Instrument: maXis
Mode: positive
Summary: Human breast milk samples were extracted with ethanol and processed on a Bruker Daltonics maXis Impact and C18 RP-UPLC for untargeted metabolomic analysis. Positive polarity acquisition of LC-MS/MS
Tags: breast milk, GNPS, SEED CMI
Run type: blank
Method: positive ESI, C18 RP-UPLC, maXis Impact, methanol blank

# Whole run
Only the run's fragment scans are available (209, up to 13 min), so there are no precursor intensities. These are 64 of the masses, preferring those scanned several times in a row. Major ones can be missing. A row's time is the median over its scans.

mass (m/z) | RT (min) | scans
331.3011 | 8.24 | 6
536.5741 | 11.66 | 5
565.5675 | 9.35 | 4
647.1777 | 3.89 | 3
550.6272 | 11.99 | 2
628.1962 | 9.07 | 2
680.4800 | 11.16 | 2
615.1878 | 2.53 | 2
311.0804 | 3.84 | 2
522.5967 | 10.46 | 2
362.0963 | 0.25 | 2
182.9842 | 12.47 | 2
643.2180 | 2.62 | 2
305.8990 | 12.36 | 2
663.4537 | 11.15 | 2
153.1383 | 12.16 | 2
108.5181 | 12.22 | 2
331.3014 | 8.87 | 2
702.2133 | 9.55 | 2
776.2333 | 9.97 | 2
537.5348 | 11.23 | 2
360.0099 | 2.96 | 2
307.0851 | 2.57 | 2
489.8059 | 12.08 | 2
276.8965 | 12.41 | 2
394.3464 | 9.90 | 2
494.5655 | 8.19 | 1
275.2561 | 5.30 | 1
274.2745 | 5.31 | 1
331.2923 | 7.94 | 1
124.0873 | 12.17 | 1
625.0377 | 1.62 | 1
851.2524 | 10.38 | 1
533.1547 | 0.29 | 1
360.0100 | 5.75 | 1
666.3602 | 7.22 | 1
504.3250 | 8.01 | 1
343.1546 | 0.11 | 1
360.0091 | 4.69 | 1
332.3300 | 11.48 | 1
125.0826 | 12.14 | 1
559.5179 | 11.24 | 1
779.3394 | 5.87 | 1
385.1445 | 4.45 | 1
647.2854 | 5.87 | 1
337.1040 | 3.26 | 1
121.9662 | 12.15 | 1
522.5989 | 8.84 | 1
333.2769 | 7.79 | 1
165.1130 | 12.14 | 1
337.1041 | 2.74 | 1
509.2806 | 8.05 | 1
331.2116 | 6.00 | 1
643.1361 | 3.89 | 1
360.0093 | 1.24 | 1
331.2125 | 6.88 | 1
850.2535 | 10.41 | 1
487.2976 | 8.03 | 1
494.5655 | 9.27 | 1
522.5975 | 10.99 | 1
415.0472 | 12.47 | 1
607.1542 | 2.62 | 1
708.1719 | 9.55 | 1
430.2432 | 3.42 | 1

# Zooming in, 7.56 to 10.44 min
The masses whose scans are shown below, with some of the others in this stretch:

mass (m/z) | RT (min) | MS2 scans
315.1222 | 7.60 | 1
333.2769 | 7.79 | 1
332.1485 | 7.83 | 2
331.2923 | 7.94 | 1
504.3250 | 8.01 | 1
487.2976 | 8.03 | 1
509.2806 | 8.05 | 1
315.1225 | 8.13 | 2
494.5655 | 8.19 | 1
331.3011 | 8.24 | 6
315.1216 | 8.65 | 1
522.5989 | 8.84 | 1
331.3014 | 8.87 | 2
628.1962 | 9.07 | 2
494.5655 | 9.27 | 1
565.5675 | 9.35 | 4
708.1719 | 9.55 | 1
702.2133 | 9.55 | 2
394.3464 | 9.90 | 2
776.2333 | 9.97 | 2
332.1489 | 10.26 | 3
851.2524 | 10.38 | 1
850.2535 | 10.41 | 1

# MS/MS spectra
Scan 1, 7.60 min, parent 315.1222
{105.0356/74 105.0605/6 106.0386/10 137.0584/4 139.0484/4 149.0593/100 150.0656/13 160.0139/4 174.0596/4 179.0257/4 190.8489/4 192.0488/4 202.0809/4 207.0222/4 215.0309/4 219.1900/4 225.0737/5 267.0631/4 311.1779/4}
[M+H]+ of C18H18O5; a weak lead is Diethylene glycol dibenzoate, O=C(OCCOCCOC(=O)c1ccccc1)c1ccccc1 or something close to it. This scan alone may not settle the call. Estimated probability 0.68.
Chance of each structure for C18H18O5 [M+H]+: Diethylene glycol dibenzoate, O=C(OCCOCCOC(=O)c1ccccc1)c1ccccc1: 0.28; not listed: 0.72
Fragment ions: 149.0593: C9H9O2+

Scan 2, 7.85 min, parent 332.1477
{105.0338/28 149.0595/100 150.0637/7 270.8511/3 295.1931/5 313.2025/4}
Tentative formulas, best first: C18H22NO5+, score 0.22.

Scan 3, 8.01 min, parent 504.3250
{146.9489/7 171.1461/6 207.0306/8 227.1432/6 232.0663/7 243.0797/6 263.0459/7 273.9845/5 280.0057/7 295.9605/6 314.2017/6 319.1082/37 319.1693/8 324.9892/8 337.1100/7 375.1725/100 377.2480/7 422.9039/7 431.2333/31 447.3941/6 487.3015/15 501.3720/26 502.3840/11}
Tentatively CC(C)(C)c1cc2c(c(C(C)(C)C)c1)OP(=O)(O)Oc1c(cc(C(C)(C)C)cc1C(C)(C)C)C2 (C29H43O4P, [M+NH4]+). Estimated probability 0.58.
Chance of each structure for C29H43O4P [M+NH4]+: CC(C)(C)c1cc2c(c(C(C)(C)C)c1)OP(=O)(O)Oc1c(cc(C(C)(C)C)cc1C(C)(C)C)C2: 0.58; not listed: 0.42
Fragment ions: 227.1432: C16H19O+; 243.0797: C18H11O+; 263.0459: C13H12O4P+; 319.1082: C17H20O4P+; 375.1725: C21H28O4P+; 431.2333: C25H36O4P+ (loss of C4H11N)

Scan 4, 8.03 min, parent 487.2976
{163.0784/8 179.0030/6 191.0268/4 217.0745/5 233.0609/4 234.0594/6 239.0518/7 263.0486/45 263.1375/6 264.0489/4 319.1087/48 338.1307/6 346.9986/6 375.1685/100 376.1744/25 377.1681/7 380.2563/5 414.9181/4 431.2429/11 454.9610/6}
Comes out with scan 3, and the two masses fit one molecule, C29H43O4P, as [M+NH4]+ there and [M+H]+ here. So this ion is probably C29H44O4P+.

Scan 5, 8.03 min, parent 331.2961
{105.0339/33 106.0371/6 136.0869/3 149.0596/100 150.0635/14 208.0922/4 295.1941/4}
Tentative formulas, best first: C18H39N2O3+, score 0.22.

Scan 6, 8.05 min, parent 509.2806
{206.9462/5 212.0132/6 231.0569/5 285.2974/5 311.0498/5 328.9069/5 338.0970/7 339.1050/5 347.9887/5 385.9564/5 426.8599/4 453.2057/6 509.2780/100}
Elutes with scan 3, and together they fit one molecule, C29H43O4P, as [M+NH4]+ there and [M+Na]+ here. That would make the ion C29H43NaO4P+.

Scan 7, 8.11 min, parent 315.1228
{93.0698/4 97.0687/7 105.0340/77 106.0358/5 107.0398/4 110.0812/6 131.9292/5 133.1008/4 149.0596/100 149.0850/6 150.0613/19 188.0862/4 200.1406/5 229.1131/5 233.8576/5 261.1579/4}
Tentative composition C18H19O5+. The call may need more than this one scan. Estimated probability 0.74.
Chance of each structure for C18H18O5 [M+H]+: Diethylene glycol dibenzoate, O=C(OCCOCCOC(=O)c1ccccc1)c1ccccc1: 0.42; not listed: 0.58
Fragment ions: 93.0698: C7H9+; 105.0340: C7H5O+; 149.0596: C9H9O2+

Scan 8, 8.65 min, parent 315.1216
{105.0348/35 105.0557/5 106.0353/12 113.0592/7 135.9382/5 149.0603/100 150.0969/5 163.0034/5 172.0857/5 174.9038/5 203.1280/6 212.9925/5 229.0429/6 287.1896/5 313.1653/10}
Likely Diethylene glycol dibenzoate, O=C(OCCOCCOC(=O)c1ccccc1)c1ccccc1 or a close isomer (C18H18O5, [M+H]+). Estimated probability 0.73.
Chance of each structure for C18H18O5 [M+H]+: Diethylene glycol dibenzoate, O=C(OCCOCCOC(=O)c1ccccc1)c1ccccc1: 0.44; not listed: 0.56
Fragment ions: 113.0592: C6H9O2+; 149.0603: C9H9O2+

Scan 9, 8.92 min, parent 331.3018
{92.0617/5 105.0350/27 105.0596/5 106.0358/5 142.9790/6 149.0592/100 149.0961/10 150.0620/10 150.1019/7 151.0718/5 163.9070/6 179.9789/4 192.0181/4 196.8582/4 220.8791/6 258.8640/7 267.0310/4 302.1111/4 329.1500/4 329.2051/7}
No confident match or formula.

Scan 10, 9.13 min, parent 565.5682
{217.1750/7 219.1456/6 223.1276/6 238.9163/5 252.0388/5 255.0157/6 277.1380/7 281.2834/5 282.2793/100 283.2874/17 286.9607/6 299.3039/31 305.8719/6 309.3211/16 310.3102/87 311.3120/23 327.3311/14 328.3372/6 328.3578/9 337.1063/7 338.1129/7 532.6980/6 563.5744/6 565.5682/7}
[M+H]+ of C36H72N2O2; a weak lead is N-[2-(hexadecanoylamino)ethyl]octadecanamide, CCCCCCCCCCCCCCCCCC(=O)NCCNC(=O)CCCCCCCCCCCCCCC or something close to it. This scan alone may not settle the call. Estimated probability 0.64.
Fragment ions: 281.2834: C19H37O+; 282.2793: C18H36NO+; 310.3102: C20H40NO+; 328.3578: C21H46NO+; 565.5682: precursor

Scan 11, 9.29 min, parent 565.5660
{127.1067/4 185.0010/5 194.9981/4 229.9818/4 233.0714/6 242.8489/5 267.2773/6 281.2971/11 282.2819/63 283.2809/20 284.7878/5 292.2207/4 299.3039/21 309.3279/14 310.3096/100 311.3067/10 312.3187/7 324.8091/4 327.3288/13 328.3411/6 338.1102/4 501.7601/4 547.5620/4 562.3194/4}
Ion formula C36H73N2O2+; adduct and structure open. This scan alone may not settle the call.

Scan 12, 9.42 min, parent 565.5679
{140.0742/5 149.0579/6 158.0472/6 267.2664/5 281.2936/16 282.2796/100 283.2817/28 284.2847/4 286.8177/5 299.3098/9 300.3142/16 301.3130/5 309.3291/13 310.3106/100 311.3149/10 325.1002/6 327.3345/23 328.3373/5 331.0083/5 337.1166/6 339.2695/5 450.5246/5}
Likely N-[2-(hexadecanoylamino)ethyl]octadecanamide, CCCCCCCCCCCCCCCCCC(=O)NCCNC(=O)CCCCCCCCCCCCCCC or a close isomer (C36H72N2O2, [M+H]+). This scan alone may not settle the call. Estimated probability 0.73.
Fragment ions: 281.2936: C18H37N2+; 282.2796: C18H36NO+; 310.3106: C20H40NO+

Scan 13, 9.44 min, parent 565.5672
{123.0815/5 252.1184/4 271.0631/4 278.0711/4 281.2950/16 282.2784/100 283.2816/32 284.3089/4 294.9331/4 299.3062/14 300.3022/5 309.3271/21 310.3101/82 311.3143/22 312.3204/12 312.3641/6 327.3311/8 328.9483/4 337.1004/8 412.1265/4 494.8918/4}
Likely N-[2-(hexadecanoylamino)ethyl]octadecanamide, CCCCCCCCCCCCCCCCCC(=O)NCCNC(=O)CCCCCCCCCCCCCCC or a close isomer (C36H72N2O2, [M+H]+). Estimated probability 0.72.
Fragment ions: 281.2950: C18H37N2+; 282.2784: C18H36NO+; 299.3062: C18H39N2O+; 309.3271: C20H41N2+; 310.3101: C20H40NO+; 312.3641: C21H46N+

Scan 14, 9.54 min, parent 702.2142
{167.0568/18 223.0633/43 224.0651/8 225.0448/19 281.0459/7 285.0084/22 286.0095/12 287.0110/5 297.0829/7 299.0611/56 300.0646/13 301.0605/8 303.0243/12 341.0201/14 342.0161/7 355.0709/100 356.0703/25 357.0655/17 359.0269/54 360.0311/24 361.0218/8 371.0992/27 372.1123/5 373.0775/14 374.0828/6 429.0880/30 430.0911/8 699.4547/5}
Likely siloxane background ion. Estimated probability 0.95.

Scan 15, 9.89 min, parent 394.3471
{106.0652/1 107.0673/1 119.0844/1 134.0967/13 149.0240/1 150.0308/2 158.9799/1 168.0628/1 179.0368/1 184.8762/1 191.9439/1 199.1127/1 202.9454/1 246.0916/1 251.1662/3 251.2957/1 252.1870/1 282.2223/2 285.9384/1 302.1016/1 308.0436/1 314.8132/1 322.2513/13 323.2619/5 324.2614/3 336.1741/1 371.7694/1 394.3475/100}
[M+H]+ of C28H43N; a weak lead is DODPA, CC(C)(C)CC(C)(C)c1ccc(Nc2ccc(C(C)(C)CC(C)(C)C)cc2)cc1 or something close to it. Estimated probability 0.69. Class: Benzene and substituted derivatives.
Chance of each structure for C28H43N [M+H]+: DODPA, CC(C)(C)CC(C)(C)c1ccc(Nc2ccc(C(C)(C)CC(C)(C)C)cc2)cc1: 0.48; CCC(C)CC(C)(C)c1ccc(Nc2ccc(C(C)(C)CC(C)(C)C)cc2)cc1: 0.07; not listed: 0.45
Fragment ions: 106.0652: C7H8N+; 134.0967: C9H12N+; 282.2223: C20H28N+; 322.2513: C23H32N+ (loss of C5H12); 323.2619: C23H33N+•; 394.3475: precursor

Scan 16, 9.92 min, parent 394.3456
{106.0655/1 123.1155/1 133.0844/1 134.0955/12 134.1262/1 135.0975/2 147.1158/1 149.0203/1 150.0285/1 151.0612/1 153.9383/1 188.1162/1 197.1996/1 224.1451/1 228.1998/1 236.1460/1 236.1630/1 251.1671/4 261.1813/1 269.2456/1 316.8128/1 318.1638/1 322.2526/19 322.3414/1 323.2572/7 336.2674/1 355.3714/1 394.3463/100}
Likely DODPA, CC(C)(C)CC(C)(C)c1ccc(Nc2ccc(C(C)(C)CC(C)(C)C)cc2)cc1 or a close isomer (C28H43N, [M+H]+). This scan alone may not settle the call. Estimated probability 0.76.
Chance of each structure for C28H43N [M+H]+: DODPA, CC(C)(C)CC(C)(C)c1ccc(Nc2ccc(C(C)(C)CC(C)(C)C)cc2)cc1: 0.43; CCCCCC(C)(C)c1ccc(Nc2ccc(C(C)(C)CCCCC)cc2)cc1: 0.12; CCC(C)(C)C(C)(C)c1ccc(Nc2ccc(C(C)(C)C(C)(C)CC)cc2)cc1: 0.04; CCCC(C)C(C)(C)c1ccc(Nc2ccc(C(C)(C)C(C)CCC)cc2)cc1: 0.03; not listed: 0.38
Fragment ions: 106.0655: C7H8N+; 134.0955: C9H12N+; 322.2526: C23H32N+ (loss of C5H12); 336.2674: C24H34N+ (loss of C4H10); 394.3463: precursor

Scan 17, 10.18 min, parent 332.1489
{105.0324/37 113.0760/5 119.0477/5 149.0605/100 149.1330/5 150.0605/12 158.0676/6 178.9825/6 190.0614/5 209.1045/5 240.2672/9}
Tentatively Diethylene glycol dibenzoate, O=C(OCCOCCOC(=O)c1ccccc1)c1ccccc1 (C18H18O5, [M+NH4]+). The call may need more than this one scan. Estimated probability 0.54.
Chance of each structure for C18H18O5 [M+NH4]+: Diethylene glycol dibenzoate, O=C(OCCOCCOC(=O)c1ccccc1)c1ccccc1: 0.54; not listed: 0.46
Fragment ions: 149.0605: C9H9O2+; 149.1330: C11H17+

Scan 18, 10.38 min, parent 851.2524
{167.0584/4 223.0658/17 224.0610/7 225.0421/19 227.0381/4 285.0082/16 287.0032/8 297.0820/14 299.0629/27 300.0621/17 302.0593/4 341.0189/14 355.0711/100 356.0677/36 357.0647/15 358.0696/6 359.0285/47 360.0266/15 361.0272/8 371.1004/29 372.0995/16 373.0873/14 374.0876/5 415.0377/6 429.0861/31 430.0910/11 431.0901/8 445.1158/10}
Likely siloxane background ion. Estimated probability 0.95.

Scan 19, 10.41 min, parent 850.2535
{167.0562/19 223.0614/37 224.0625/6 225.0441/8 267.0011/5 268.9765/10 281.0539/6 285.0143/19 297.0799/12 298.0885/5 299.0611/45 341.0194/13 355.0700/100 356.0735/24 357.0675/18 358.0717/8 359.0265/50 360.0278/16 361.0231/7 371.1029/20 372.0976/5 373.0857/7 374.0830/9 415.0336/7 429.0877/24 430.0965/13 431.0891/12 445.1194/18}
Likely siloxane background ion. Estimated probability 0.95.

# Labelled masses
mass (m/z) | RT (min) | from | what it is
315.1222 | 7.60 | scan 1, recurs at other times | tentatively Diethylene glycol dibenzoate or an isomer, C18H18O5 [M+H]+, usually a lab contaminant (perhaps background, or a peak's tail)
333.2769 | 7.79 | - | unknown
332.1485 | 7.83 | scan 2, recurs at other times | unknown (perhaps background, or a peak's tail)
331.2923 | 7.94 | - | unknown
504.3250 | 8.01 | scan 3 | tentatively CC(C)(C)c1cc2c(c(C(C)(C)C)c1)OP(=O)(O)Oc1c(cc(C(C)(C)C)cc1C(C)(C)C)C2, C29H43O4P [M+NH4]+, usually a lab contaminant
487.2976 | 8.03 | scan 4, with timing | probably [M+H]+ of the molecule that gives 504.3250 (C29H43O4P), usually a lab contaminant
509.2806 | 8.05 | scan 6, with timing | probably [M+Na]+ of the molecule that gives 504.3250 (C29H43O4P), usually a lab contaminant
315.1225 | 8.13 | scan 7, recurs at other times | tentatively C18H19O5+ (perhaps background, or a peak's tail)
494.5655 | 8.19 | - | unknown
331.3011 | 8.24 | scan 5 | unknown
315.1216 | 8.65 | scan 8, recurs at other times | likely Diethylene glycol dibenzoate or an isomer, C18H18O5 [M+H]+, usually a lab contaminant (perhaps background, or a peak's tail)
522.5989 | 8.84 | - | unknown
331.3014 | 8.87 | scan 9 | unknown
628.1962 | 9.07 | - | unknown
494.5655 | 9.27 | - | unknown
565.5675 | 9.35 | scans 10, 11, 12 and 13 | likely N-[2-(hexadecanoylamino)ethyl]octadecanamide or an isomer, C36H72N2O2 [M+H]+, usually a lab contaminant
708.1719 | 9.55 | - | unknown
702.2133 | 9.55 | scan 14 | probably a siloxane background ion
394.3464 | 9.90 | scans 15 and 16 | likely DODPA or an isomer, C28H43N [M+H]+, usually a lab contaminant
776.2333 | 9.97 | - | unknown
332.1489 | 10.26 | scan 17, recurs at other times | tentatively Diethylene glycol dibenzoate, C18H18O5 [M+NH4]+, usually a lab contaminant (perhaps background, or a peak's tail)
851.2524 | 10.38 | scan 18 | probably a siloxane background ion
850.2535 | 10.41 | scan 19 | probably a siloxane background ion

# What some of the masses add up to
- At 8.01 min, 3 masses probably come from one molecule, tentatively CC(C)(C)c1cc2c(c(C(C)(C)C)c1)OP(=O)(O)Oc1c(cc(C(C)(C)C)cc1C(C)(C)C)C2 (C29H43O4P), usually a lab contaminant: 504.3250 [M+NH4]+, 487.2976 [M+H]+ and 509.2806 [M+Na]+.